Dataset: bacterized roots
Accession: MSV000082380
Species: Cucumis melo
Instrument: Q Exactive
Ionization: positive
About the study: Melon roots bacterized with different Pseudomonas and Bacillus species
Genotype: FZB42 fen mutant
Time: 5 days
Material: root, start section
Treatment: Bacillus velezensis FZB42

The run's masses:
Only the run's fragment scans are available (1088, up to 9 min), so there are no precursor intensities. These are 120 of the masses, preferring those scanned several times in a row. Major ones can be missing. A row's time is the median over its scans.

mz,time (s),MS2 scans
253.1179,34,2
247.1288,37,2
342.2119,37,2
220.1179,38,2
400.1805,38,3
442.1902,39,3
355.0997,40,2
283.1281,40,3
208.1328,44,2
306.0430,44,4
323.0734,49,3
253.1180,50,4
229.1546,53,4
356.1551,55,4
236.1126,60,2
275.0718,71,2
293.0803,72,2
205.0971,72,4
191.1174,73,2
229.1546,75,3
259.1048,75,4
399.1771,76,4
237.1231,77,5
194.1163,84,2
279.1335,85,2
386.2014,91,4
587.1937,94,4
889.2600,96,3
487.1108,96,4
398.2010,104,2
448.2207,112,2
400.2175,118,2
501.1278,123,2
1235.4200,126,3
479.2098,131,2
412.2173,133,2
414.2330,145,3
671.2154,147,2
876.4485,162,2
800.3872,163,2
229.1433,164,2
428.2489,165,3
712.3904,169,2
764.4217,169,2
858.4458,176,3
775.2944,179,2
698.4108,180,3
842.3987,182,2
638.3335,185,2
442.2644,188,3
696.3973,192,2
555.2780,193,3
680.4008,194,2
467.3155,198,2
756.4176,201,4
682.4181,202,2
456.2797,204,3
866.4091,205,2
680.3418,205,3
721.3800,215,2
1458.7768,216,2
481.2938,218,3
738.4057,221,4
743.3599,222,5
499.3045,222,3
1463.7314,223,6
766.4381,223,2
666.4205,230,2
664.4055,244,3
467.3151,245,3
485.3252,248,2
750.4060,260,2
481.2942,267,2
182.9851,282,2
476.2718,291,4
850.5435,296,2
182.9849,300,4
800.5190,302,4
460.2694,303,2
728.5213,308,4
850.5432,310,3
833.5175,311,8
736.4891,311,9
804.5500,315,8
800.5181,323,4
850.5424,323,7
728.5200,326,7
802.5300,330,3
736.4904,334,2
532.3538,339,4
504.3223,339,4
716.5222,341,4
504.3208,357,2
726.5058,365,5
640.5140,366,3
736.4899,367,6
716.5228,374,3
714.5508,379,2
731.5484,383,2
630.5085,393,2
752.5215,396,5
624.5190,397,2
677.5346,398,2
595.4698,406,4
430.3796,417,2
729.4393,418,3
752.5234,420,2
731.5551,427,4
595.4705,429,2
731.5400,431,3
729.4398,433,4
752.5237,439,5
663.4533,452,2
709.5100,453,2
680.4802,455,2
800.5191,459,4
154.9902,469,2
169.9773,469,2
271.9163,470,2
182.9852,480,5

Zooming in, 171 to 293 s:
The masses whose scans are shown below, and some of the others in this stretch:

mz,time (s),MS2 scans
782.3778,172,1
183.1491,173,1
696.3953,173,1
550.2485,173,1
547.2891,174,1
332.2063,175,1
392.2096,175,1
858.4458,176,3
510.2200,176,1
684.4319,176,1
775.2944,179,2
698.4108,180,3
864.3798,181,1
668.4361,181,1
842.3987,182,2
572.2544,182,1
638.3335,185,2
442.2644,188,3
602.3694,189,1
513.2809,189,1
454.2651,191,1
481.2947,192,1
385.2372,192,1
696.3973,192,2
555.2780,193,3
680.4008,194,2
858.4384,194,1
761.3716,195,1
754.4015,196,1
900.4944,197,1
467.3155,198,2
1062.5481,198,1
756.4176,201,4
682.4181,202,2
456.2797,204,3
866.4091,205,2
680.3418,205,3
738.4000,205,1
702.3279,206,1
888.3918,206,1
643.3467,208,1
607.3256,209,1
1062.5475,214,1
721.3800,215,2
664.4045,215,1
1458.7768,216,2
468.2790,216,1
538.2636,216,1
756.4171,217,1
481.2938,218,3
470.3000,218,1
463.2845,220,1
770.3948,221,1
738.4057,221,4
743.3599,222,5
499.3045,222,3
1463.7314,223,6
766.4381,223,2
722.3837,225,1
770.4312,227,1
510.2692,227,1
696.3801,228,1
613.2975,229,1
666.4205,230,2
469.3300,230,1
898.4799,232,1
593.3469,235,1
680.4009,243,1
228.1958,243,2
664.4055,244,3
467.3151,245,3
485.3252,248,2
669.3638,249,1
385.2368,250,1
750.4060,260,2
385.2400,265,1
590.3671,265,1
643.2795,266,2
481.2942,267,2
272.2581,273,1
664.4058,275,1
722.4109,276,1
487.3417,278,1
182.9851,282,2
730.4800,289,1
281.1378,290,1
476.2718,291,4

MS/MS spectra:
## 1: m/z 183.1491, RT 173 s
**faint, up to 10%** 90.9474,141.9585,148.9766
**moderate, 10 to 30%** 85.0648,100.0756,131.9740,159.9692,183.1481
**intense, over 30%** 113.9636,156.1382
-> Ion C10H19N2O+, likely [M+H]+ of C10H18N2O; structure open. This scan alone may not settle the call.
Peaks:
- 85.0648 C5H9O+ (C5H10N2 lost)
- 100.0756 C5H10NO+ (C5H9N lost)
- 156.1382 C9H18NO+ (HCN lost)
- 183.1481 C10H19N2O+ precursor

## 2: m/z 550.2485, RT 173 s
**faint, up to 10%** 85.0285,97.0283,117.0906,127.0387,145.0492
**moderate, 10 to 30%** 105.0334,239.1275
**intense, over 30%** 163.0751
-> Ion C24H40NO13+, likely [M+NH4]+ of C24H36O13; structure open.
Peaks:
- 85.0285 C4H5O2+
- 97.0283 C5H5O2+
- 105.0334 C7H5O+
- 117.0906 C6H13O2+
- 163.0751 C10H11O2+
- 239.1275 C13H19O4+

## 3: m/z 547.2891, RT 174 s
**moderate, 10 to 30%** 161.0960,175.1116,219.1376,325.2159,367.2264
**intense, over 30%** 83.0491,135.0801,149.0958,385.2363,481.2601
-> Composition C30H43O9+; not identified further. Class: Steroids and steroid derivatives.
Peaks:
- 83.0491 C5H7O+
- 135.0801 C9H11O+
- 149.0958 C10H13O+
- 161.0960 C11H13O+
- 175.1116 C12H15O+
- 219.1376 C14H19O2+
- 325.2159 C22H29O2+
- 367.2264 C24H31O3+
- 385.2363 C24H33O4+
- 481.2601 C29H37O6+

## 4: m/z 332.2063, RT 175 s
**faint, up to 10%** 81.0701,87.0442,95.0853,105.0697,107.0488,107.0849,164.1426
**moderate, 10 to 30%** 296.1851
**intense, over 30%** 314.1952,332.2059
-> Composition C16H30NO6+; not identified further.
Peaks:
- 81.0701 C6H9+
- 87.0442 C4H7O2+
- 95.0853 C7H11+
- 105.0697 C8H9+
- 107.0488 C7H7O+
- 164.1426 C11H18N+
- 296.1851 C16H26NO4+ (2 H2O lost)
- 314.1952 C16H28NO5+ (H2O lost)
- 332.2059 C16H30NO6+ precursor

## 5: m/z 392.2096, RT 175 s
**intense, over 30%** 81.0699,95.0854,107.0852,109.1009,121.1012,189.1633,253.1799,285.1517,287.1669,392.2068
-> Ion C18H34NO6S+, likely [M+H]+ of C18H33NO6S; structure open.
Peaks:
- 81.0699 C6H9+
- 95.0854 C7H11+
- 107.0852 C8H11+
- 109.1009 C8H13+
- 121.1012 C9H13+
- 189.1633 C14H21+
- 253.1799 C15H25O3+
- 285.1517 C15H25O3S+
- 287.1669 C15H27O3S+
- 392.2068 C18H34NO6S+ precursor

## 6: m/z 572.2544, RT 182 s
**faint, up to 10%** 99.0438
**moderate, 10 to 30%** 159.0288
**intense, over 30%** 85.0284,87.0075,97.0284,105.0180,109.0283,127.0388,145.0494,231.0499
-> Ion C23H42NO15+, likely [M+NH4]+ of C23H38O15; structure open.
Peaks:
- 85.0284 C4H5O2+
- 87.0075 C3H3O3+
- 97.0284 C5H5O2+
- 99.0438 C5H7O2+
- 105.0180 C3H5O4+
- 109.0283 C6H5O2+
- 127.0388 C6H7O3+
- 145.0494 C6H9O4+
- 159.0288 C6H7O5+
- 231.0499 C9H11O7+

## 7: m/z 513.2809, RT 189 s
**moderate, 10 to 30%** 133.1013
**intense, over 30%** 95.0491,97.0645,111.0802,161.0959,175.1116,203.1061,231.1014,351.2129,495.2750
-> Low-mass fragments fit 133.1013 C10H13+, 111.0802 C7H11O+, 97.0645 C6H9O+, 95.0491 C6H7O+.

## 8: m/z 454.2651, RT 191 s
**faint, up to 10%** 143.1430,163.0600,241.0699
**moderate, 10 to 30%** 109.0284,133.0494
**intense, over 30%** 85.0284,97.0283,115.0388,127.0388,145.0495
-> Ion C20H40NO10+, likely [M+NH4]+ of C20H36O10; structure open.
Peaks:
- 85.0284 C4H5O2+
- 97.0283 C5H5O2+
- 109.0284 C6H5O2+
- 115.0388 C5H7O3+
- 127.0388 C6H7O3+
- 133.0494 C5H9O4+
- 143.1430 C9H19O+
- 145.0495 C6H9O4+
- 163.0600 C6H11O5+
- 241.0699 C11H13O6+

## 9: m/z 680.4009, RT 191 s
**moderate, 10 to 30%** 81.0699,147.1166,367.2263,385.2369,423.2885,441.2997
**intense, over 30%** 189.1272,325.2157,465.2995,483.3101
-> Ion C36H58NO11+, likely [M+NH4]+ of C36H54O11; structure open. Class: Steroids and steroid derivatives.
Peaks:
- 81.0699 C6H9+
- 147.1166 C11H15+
- 189.1272 C13H17O+
- 325.2157 C22H29O2+
- 367.2263 C24H31O3+
- 385.2369 C24H33O4+
- 423.2885 C28H39O3+
- 441.2997 C28H41O4+
- 483.3101 C30H43O5+

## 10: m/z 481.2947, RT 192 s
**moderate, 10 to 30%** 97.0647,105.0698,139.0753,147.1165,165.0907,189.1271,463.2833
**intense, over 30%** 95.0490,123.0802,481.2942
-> Composition C30H41O5+; not identified further. Class: Steroids and steroid derivatives.
Peaks:
- 95.0490 C6H7O+
- 97.0647 C6H9O+
- 105.0698 C8H9+
- 123.0802 C8H11O+
- 139.0753 C8H11O2+
- 147.1165 C11H15+
- 165.0907 C10H13O2+
- 189.1271 C13H17O+
- 463.2833 C30H39O4+ (H2O lost)
- 481.2942 C30H41O5+ precursor

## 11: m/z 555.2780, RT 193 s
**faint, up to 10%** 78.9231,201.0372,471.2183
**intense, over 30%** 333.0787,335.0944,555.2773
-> Ion C26H44NaO11+, likely [M+Na]+ of C26H44O11; structure open. Class: Prenol lipids.
Peaks:
- 333.0787 C11H18NaO10+
- 335.0944 C11H20NaO10+
- 471.2183 C21H36NaO10+ (C5H8O lost)
- 555.2773 C26H44NaO11+ precursor

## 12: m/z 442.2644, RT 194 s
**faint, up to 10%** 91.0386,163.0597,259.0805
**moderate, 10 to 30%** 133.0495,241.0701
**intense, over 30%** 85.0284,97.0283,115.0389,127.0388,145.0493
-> [M+NH4]+ of 2-octoxy-6-[[(2S,3R,4S,5R)-3,4,5-trihydroxyoxan-2-yl]oxymethyl]oxane-3,4,5-triol (C19H36O10); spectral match. CCCCCCCCOC1OC(COC2OCC(O)C(O)C2O)C(O)C(O)C1O Stereochemistry is not determined. Class: Fatty Acyls.
Peaks:
- 85.0284 C4H5O2+
- 91.0386 C3H7O3+
- 97.0283 C5H5O2+
- 115.0389 C5H7O3+
- 127.0388 C6H7O3+
- 133.0495 C5H9O4+
- 145.0493 C6H9O4+
- 163.0597 C6H11O5+
- 241.0701 C11H13O6+

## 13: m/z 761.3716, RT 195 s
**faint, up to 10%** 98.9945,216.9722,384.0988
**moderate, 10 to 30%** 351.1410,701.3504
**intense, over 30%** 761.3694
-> Ion C38H58NaO14+, likely [M+Na]+ of C38H58O14; structure open. Class: Steroids and steroid derivatives.
Peaks:
- 351.1410 C16H24NaO7+
- 384.0988 C24H16O5+•
- 701.3504 C36H54NaO12+ (C2H4O2 lost)
- 761.3694 C38H58NaO14+ precursor

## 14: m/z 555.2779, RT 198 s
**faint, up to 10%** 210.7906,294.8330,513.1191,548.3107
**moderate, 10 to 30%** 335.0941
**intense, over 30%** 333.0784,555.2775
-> Ion C26H44NaO11+, likely [M+Na]+ of C26H44O11; structure open.
Peaks:
- 333.0784 C11H18NaO10+
- 335.0941 C11H20NaO10+
- 555.2775 C26H44NaO11+ precursor

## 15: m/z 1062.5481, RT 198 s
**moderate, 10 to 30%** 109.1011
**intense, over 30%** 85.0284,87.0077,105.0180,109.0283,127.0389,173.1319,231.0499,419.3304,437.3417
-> Ion C51H84NO22+, likely [M+NH4]+ of C51H80O22; structure open. Class: Prenol lipids.
Peaks:
- 85.0284 C4H5O2+
- 87.0077 C3H3O3+
- 105.0180 C3H5O4+
- 109.0283 C6H5O2+
- 109.1011 C8H13+
- 127.0389 C6H7O3+
- 173.1319 C13H17+
- 231.0499 C9H11O7+
- 419.3304 C30H43O+
- 437.3417 C30H45O2+

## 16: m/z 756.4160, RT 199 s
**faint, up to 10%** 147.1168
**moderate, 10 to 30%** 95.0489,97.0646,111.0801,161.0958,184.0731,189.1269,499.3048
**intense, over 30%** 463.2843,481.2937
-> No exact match. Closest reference: Cucurbitacin B 2-O-beta-D-glucoside, CC(=O)OC(C)(C)C=CC(=O)C(C)(O)C1C(O)CC2(C)C3CC=C4C(CC(OC5OC(CO)C(O)C(O)C5O)C(=O)C4(C)C)C3(C)C(=O)CC12C ([M+NH4]+ 738.4059), shifted by +18.0106 (+H2O). Ion formula C38H62NO14+. Treat the relationship as a lead only.
Peaks:
- 95.0489 C6H7O+
- 97.0646 C6H9O+
- 111.0801 C7H11O+
- 147.1168 C11H15+
- 161.0958 C11H13O+
- 189.1269 C13H17O+
- 499.3048 C30H43O6+

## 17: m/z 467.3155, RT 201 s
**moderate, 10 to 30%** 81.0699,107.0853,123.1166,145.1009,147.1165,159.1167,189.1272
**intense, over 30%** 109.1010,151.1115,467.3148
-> Composition C30H43O4+; not identified further.
Peaks:
- 81.0699 C6H9+
- 107.0853 C8H11+
- 109.1010 C8H13+
- 123.1166 C9H15+
- 145.1009 C11H13+
- 147.1165 C11H15+
- 151.1115 C10H15O+
- 159.1167 C12H15+
- 189.1272 C13H17O+
- 467.3148 C30H43O4+ precursor

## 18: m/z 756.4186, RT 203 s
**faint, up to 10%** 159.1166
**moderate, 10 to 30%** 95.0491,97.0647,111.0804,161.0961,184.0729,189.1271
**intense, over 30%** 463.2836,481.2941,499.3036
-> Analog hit: Cucurbitacin B 2-O-beta-D-glucoside | CC(=O)OC(C)(C)C=CC(=O)C(C)(O)C1C(O)CC2(C)C3CC=C4C(CC(OC5OC(CO)C(O)C(O)C5O)C(=O)C4(C)C)C3(C)C(=O)CC12C | [M+NH4]+ | delta +18.0106 | +H2O. Ion formula C38H62NO14+. The scaffold is a hypothesis.
Peaks:
- 95.0491 C6H7O+
- 97.0647 C6H9O+
- 111.0804 C7H11O+
- 159.1166 C12H15+
- 161.0961 C11H13O+
- 189.1271 C13H17O+
- 499.3036 C30H43O6+

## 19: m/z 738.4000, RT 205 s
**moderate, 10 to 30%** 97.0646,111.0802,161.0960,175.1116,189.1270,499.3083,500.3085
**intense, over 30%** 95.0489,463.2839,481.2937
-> [M+NH4]+ of C38H56O13; probably Cucurbitacin B 2-O-beta-D-glucoside, CC(=O)OC(C)(C)C=CC(=O)C(C)(O)C1C(O)CC2(C)C3CC=C4C(CC(OC5OC(CO)C(O)C(O)C5O)C(=O)C4(C)C)C3(C)C(=O)CC12C or a near isomer. Class: Steroids and steroid derivatives.
Peaks:
- 95.0489 C6H7O+
- 97.0646 C6H9O+
- 111.0802 C7H11O+
- 161.0960 C11H13O+
- 175.1116 C12H15O+
- 189.1270 C13H17O+
- 481.2937 C30H41O5+
- 499.3083 C23H47O11+

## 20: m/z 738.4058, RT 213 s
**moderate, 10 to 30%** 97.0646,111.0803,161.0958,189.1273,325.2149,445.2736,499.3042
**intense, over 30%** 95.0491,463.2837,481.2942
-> [M+NH4]+ of Cucurbitacin B 2-O-beta-D-glucoside (C38H56O13); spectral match. OC(C)(C(=O)C=CC(C)(C)OC(C)=O)C1C(O)CC2(C)C3CC=C4C(CC(OC5OC(CO)C(O)C(O)C5O)C(=O)C4(C)C)C3(C)C(=O)CC12C No standard was run, so an isomer is possible. (Steroids and steroid derivatives).
Peaks:
- 95.0491 C6H7O+
- 97.0646 C6H9O+
- 111.0803 C7H11O+
- 161.0958 C11H13O+
- 189.1273 C13H17O+
- 325.2149 C22H29O2+
- 481.2942 C30H41O5+

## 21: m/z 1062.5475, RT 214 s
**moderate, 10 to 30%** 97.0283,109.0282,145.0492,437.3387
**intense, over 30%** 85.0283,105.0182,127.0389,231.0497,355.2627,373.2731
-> Ion C51H84NO22+, likely [M+NH4]+ of C51H80O22; structure open. Class: Prenol lipids.
Peaks:
- 85.0283 C4H5O2+
- 97.0283 C5H5O2+
- 105.0182 C3H5O4+
- 109.0282 C6H5O2+
- 127.0389 C6H7O3+
- 145.0492 C6H9O4+
- 231.0497 C9H11O7+
- 355.2627 C24H35O2+
- 373.2731 C24H37O3+
- 437.3387 C30H45O2+

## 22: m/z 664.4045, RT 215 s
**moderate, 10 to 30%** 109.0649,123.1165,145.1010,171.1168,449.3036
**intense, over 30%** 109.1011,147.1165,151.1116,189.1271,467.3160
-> Ion C36H58NO10+, likely [M+NH4]+ of C36H54O10; structure open.
Peaks:
- 109.0649 C7H9O+
- 109.1011 C8H13+
- 123.1165 C9H15+
- 145.1010 C11H13+
- 147.1165 C11H15+
- 151.1116 C10H15O+
- 171.1168 C13H15+
- 189.1271 C13H17O+
- 467.3160 C30H43O4+

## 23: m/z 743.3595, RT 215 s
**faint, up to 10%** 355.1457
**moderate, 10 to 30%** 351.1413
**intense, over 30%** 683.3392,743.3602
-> Elutes with scan 20, and together they fit one molecule, C38H56O13, as [M+NH4]+ there and [M+Na]+ here. [M+Na]+ of C38H56O13; probably Cucurbitacin B 2-O-beta-D-glucoside, CC(=O)OC(C)(C)C=CC(=O)C(C)(O)C1C(O)CC2(C)C3CC=C4C(CC(OC5OC(CO)C(O)C(O)C5O)C(=O)C4(C)C)C3(C)C(=O)CC12C or a near isomer. Class: Steroids and steroid derivatives.
Peaks:
- 351.1413 C16H24NaO7+
- 683.3392 C36H52NaO11+ (C2H4O2 lost)
- 743.3602 C38H56NaO13+ precursor
Candidates for C38H56O13 [M+Na]+, with the chance of each:
- Cucurbitacin B 2-O-beta-D-glucoside, CC(=O)OC(C)(C)C=CC(=O)C(C)(O)C1C(O)CC2(C)C3CC=C4C(CC(OC5OC(CO)C(O)C(O)C5O)C(=O)C4(C)C)C3(C)C(=O)CC12C, p=0.17
- CC(=O)OC(C)(C)C=CC(=O)C(C)(O)C1C(OC2OC(CO)C(O)C(O)C2O)CC2(C)C3CC=C4C(CC(O)C(=O)C4(C)C)C3(C)C(=O)CC12C, p=0.03
- not listed, p=0.80

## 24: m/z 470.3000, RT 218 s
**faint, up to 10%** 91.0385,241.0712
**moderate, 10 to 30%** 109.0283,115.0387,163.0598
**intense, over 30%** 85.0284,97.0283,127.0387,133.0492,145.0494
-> Low-mass fragments fit 127.0387 C6H7O3+, 115.0387 C5H7O3+, 109.0283 C6H5O2+, 97.0283 C5H5O2+, 85.0284 C4H5O2+. Ranked ion formulas (unconfirmed): C23H46NNaO5P+ 0.14.

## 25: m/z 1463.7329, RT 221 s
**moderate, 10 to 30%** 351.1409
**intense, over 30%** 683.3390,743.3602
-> Elutes with scan 20, and the two masses fit one molecule, C38H56O13, as [M+NH4]+ there and [2M+Na]+ here. So this ion is probably C76H112NaO26+.

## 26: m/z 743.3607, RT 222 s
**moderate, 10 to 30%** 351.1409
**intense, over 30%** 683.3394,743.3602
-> Comes out with scan 20, and the two masses fit one molecule, C38H56O13, as [M+NH4]+ there and [M+Na]+ here. [M+Na]+ of C38H56O13; probably Cucurbitacin B 2-O-beta-D-glucoside, CC(=O)OC(C)(C)C=CC(=O)C(C)(O)C1C(O)CC2(C)C3CC=C4C(CC(OC5OC(CO)C(O)C(O)C5O)C(=O)C4(C)C)C3(C)C(=O)CC12C or a near isomer. Class: Steroids and steroid derivatives.
Peaks:
- 351.1409 C16H24NaO7+
- 683.3394 C36H52NaO11+ (C2H4O2 lost)
- 743.3602 C38H56NaO13+ precursor
Candidates for C38H56O13 [M+Na]+, with the chance of each:
- Cucurbitacin B 2-O-beta-D-glucoside, CC(=O)OC(C)(C)C=CC(=O)C(C)(O)C1C(O)CC2(C)C3CC=C4C(CC(OC5OC(CO)C(O)C(O)C5O)C(=O)C4(C)C)C3(C)C(=O)CC12C, p=0.49
- CC(=O)OC(C)(C)C=CC(=O)C(C)(O)C1C(OC2OC(CO)C(O)C(O)C2O)CC2(C)C3CC=C4C(CC(O)C(=O)C4(C)C)C3(C)C(=O)CC12C, p=0.05
- CC(=O)OC(C)(C)C=CC(=O)C(C)(O)C1C(O)CC2(C)C3CC=C4C(CC5OC6OC(CO)C(O)C(O)C6OC5(O)C4(C)C)C3(C)C(=O)CC12C, p=0.05
- not listed, p=0.41

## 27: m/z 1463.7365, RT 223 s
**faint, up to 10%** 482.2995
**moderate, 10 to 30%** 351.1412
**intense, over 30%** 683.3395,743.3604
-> Appears at about the same time as scan 20, and the two masses fit one molecule, C38H56O13, as [M+NH4]+ there and [2M+Na]+ here. That would make the ion C76H112NaO26+.

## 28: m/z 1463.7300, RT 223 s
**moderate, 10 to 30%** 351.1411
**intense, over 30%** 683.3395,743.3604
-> Appears at about the same time as scan 20, and the two masses fit one molecule, C38H56O13, as [M+NH4]+ there and [2M+Na]+ here. That would make the ion C76H112NaO26+.

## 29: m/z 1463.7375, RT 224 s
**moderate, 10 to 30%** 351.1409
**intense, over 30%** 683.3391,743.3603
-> Appears at about the same time as scan 20, and the two masses fit one molecule, C38H56O13, as [M+NH4]+ there and [2M+Na]+ here. The ion is then C76H112NaO26+.

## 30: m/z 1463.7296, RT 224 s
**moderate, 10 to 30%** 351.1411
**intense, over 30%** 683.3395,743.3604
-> Comes out with scan 20, and together they fit one molecule, C38H56O13, as [M+NH4]+ there and [2M+Na]+ here. That would make the ion C76H112NaO26+.

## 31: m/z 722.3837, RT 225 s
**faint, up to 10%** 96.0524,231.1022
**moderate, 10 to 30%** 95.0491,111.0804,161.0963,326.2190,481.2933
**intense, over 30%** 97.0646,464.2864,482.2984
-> Composition C38H57O13+; not identified further. The selected precursor is its M+1 isotope peak.

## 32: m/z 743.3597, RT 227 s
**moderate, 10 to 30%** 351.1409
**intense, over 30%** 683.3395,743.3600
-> This mass peaks at the same time as that of scan 20, and together they fit one molecule, C38H56O13, as [M+NH4]+ there and [M+Na]+ here. [M+Na]+ of C38H56O13; a weak lead is Cucurbitacin B 2-O-beta-D-glucoside, CC(=O)OC(C)(C)C=CC(=O)C(C)(O)C1C(O)CC2(C)C3CC=C4C(CC(OC5OC(CO)C(O)C(O)C5O)C(=O)C4(C)C)C3(C)C(=O)CC12C or something close to it. Class: Steroids and steroid derivatives.
Peaks:
- 351.1409 C16H24NaO7+
- 683.3395 C36H52NaO11+ (C2H4O2 lost)
- 743.3600 C38H56NaO13+ precursor

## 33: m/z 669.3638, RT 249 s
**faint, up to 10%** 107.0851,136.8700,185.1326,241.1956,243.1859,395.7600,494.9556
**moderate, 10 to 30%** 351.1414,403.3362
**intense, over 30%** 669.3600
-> Tentative composition C36H54NaO10+. Another ion of the same compound would help confirm this.
Peaks:
- 107.0851 C8H11+
- 185.1326 C14H17+
- 241.1956 C18H25+
- 351.1414 C16H24NaO7+
- 403.3362 C30H43+
- 669.3600 C36H54NaO10+ precursor

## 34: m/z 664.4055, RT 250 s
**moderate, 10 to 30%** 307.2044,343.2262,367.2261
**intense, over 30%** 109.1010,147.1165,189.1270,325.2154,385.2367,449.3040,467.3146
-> Ion C36H58NO10+, likely [M+NH4]+ of C36H54O10; structure open. Class: Steroids and steroid derivatives.
Peaks:
- 109.1010 C8H13+
- 147.1165 C11H15+
- 189.1270 C13H17O+
- 307.2044 C22H27O+
- 325.2154 C22H29O2+
- 343.2262 C22H31O3+
- 367.2261 C24H31O3+
- 385.2367 C24H33O4+
- 467.3146 C30H43O4+
Candidates for C36H54O10 [M+NH4]+, with the chance of each:
- CC(C)=CC1CC(C)(O)C2C(CC3(C)C4CC=C5C(CC(OC6OC(CO)C(O)C(O)C6O)C(=O)C5(C)C)C4(C)C(=O)CC23C)O1 (in silico), p=0.12
- not listed, p=0.88

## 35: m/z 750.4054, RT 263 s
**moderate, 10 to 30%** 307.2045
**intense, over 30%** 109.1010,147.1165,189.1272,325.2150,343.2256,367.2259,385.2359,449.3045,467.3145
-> Ion C39H60NO13+, likely [M+NH4]+ of C39H56O13; structure open.
Peaks:
- 109.1010 C8H13+
- 147.1165 C11H15+
- 189.1272 C13H17O+
- 307.2045 C22H27O+
- 325.2150 C22H29O2+
- 343.2256 C22H31O3+
- 367.2259 C24H31O3+
- 385.2359 C24H33O4+
- 449.3045 C30H41O3+
- 467.3145 C30H43O4+
Candidates for C39H56O13 [M+NH4]+, with the chance of each:
- CC(C)=CC1CC(C)(O)C2C(CC3(C)C4CC=C5C(CC(OC6OC(COC(=O)CC(=O)O)C(O)C(O)C6O)C(=O)C5(C)C)C4(C)C(=O)CC23C)O1 (in silico), p=0.17
- not listed, p=0.83

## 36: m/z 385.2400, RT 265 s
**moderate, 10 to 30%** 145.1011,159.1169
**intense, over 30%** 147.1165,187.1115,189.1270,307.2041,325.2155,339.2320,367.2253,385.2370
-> Low-mass fragments fit 159.1169 C12H15+, 147.1165 C11H15+, 145.1011 C11H13+.

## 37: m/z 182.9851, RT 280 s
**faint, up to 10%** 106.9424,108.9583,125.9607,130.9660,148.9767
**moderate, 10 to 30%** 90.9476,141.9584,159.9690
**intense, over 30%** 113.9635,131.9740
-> Likely inorganic or metal-containing ion.

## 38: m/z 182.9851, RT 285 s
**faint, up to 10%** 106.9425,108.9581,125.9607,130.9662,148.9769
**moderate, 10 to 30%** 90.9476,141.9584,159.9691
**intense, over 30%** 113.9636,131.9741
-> Reads as iron adduct ion (FeC5H7N2O2+).

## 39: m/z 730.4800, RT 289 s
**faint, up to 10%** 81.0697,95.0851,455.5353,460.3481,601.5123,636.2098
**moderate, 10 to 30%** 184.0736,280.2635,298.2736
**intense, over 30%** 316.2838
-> Low-mass fragments fit 95.0851 C7H11+, 81.0697 C6H9+.

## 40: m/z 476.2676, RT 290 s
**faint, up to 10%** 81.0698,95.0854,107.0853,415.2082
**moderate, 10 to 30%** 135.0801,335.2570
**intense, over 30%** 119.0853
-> Ranked ion formulas (unconfirmed): C23H42NO7S+ 0.81. If C23H42NO7S+: assigned product ions: 335.2570 C21H35O3+, 135.0801 C9H11O+, 119.0853 C9H11+, 107.0853 C8H11+, 95.0854 C7H11+.

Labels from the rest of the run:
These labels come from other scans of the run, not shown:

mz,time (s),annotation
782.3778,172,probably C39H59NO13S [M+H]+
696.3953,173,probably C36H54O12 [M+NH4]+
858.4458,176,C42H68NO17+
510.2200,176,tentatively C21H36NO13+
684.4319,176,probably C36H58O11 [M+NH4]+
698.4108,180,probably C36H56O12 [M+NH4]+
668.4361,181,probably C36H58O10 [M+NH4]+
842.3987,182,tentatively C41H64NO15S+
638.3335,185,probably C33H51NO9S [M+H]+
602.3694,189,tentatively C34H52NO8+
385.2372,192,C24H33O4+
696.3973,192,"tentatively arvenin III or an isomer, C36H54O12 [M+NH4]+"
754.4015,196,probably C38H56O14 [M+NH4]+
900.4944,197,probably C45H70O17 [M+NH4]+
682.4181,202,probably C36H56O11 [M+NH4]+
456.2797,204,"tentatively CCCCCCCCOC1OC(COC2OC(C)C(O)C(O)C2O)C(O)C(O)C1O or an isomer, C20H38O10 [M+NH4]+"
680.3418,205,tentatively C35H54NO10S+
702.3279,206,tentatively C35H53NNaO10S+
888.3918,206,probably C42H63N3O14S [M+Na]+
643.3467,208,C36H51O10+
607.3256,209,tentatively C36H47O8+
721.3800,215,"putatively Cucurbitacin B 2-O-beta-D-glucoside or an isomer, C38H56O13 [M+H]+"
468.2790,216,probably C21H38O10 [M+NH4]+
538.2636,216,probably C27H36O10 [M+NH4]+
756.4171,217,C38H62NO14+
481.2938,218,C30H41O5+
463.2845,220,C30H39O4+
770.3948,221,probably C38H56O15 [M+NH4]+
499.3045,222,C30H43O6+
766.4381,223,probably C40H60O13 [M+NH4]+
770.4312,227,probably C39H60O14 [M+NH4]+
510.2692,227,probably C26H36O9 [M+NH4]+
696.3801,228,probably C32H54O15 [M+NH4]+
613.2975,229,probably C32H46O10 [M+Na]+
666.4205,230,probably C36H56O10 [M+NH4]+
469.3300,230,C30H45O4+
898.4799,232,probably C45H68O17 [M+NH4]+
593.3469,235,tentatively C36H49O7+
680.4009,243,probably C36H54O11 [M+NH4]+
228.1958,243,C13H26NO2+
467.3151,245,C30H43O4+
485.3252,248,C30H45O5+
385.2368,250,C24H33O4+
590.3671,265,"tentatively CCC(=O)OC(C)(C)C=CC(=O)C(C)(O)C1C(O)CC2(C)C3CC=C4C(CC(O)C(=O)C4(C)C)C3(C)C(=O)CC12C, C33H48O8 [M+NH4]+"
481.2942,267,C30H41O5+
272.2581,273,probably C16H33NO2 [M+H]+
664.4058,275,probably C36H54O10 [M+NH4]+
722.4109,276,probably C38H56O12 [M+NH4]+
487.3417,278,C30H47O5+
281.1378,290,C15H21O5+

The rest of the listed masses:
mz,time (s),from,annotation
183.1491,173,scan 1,probably C10H18N2O [M+H]+
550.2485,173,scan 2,probably C24H36O13 [M+NH4]+
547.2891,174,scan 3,C30H43O9+
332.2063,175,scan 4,C16H30NO6+
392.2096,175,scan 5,probably C18H33NO6S [M+H]+
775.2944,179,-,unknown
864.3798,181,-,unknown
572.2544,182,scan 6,probably C23H38O15 [M+NH4]+
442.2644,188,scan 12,"putatively 2-octoxy-6-[[(2S,3R,4S,5R)-3,4,5-trihydroxyoxan-2-yl]oxymethyl]oxane-3,4,5-triol or an isomer, C19H36O10 [M+NH4]+"
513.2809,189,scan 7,unknown
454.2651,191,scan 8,probably C20H36O10 [M+NH4]+
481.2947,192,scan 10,C30H41O5+
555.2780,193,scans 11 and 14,probably C26H44O11 [M+Na]+
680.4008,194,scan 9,probably C36H54O11 [M+NH4]+
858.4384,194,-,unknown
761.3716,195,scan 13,probably C38H58O14 [M+Na]+
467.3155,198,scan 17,C30H43O4+
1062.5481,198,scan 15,probably C51H80O22 [M+NH4]+
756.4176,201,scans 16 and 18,C38H62NO14+
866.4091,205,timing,probably [M+H]+ of the molecule that gives 888.3918 (C42H63N3O14S)
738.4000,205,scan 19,"likely Cucurbitacin B 2-O-beta-D-glucoside or an isomer, C38H56O13 [M+NH4]+"
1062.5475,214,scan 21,probably C51H80O22 [M+NH4]+
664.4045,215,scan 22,probably C36H54O10 [M+NH4]+
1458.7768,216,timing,probably [2M+NH4]+ of the molecule that gives 721.3800 (putatively Cucurbitacin B 2-O-beta-D-glucoside or an isomer)
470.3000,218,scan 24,unknown
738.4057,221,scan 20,"putatively Cucurbitacin B 2-O-beta-D-glucoside or an isomer, C38H56O13 [M+NH4]+"
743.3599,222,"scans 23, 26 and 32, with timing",probably [M+Na]+ of the molecule that gives 738.4057 (putatively Cucurbitacin B 2-O-beta-D-glucoside or an isomer)
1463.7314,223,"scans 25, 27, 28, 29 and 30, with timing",probably [2M+Na]+ of the molecule that gives 738.4057 (putatively Cucurbitacin B 2-O-beta-D-glucoside or an isomer)
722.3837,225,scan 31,perhaps an isotope peak of C38H57O13+
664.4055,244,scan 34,probably C36H54O10 [M+NH4]+
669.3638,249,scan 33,tentatively C36H54NaO10+
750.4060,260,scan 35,probably C39H56O13 [M+NH4]+
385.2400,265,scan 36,unknown
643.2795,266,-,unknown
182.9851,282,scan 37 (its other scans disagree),probably an inorganic or metal-containing ion
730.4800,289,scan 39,unknown
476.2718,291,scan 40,unknown

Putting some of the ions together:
- At 206 s, 2 masses probably come from one molecule, C42H63N3O14S: 888.3918 [M+Na]+ and 866.4091 [M+H]+.
- At 215 s, 2 masses probably come from one molecule, putatively Cucurbitacin B 2-O-beta-D-glucoside or an isomer (C38H56O13): 721.3800 [M+H]+ and 1458.7768 [2M+NH4]+.
- At 221 s, 3 masses probably come from one molecule, putatively Cucurbitacin B 2-O-beta-D-glucoside or an isomer (C38H56O13): 738.4057 [M+NH4]+, 743.3599 [M+Na]+ and 1463.7314 [2M+Na]+.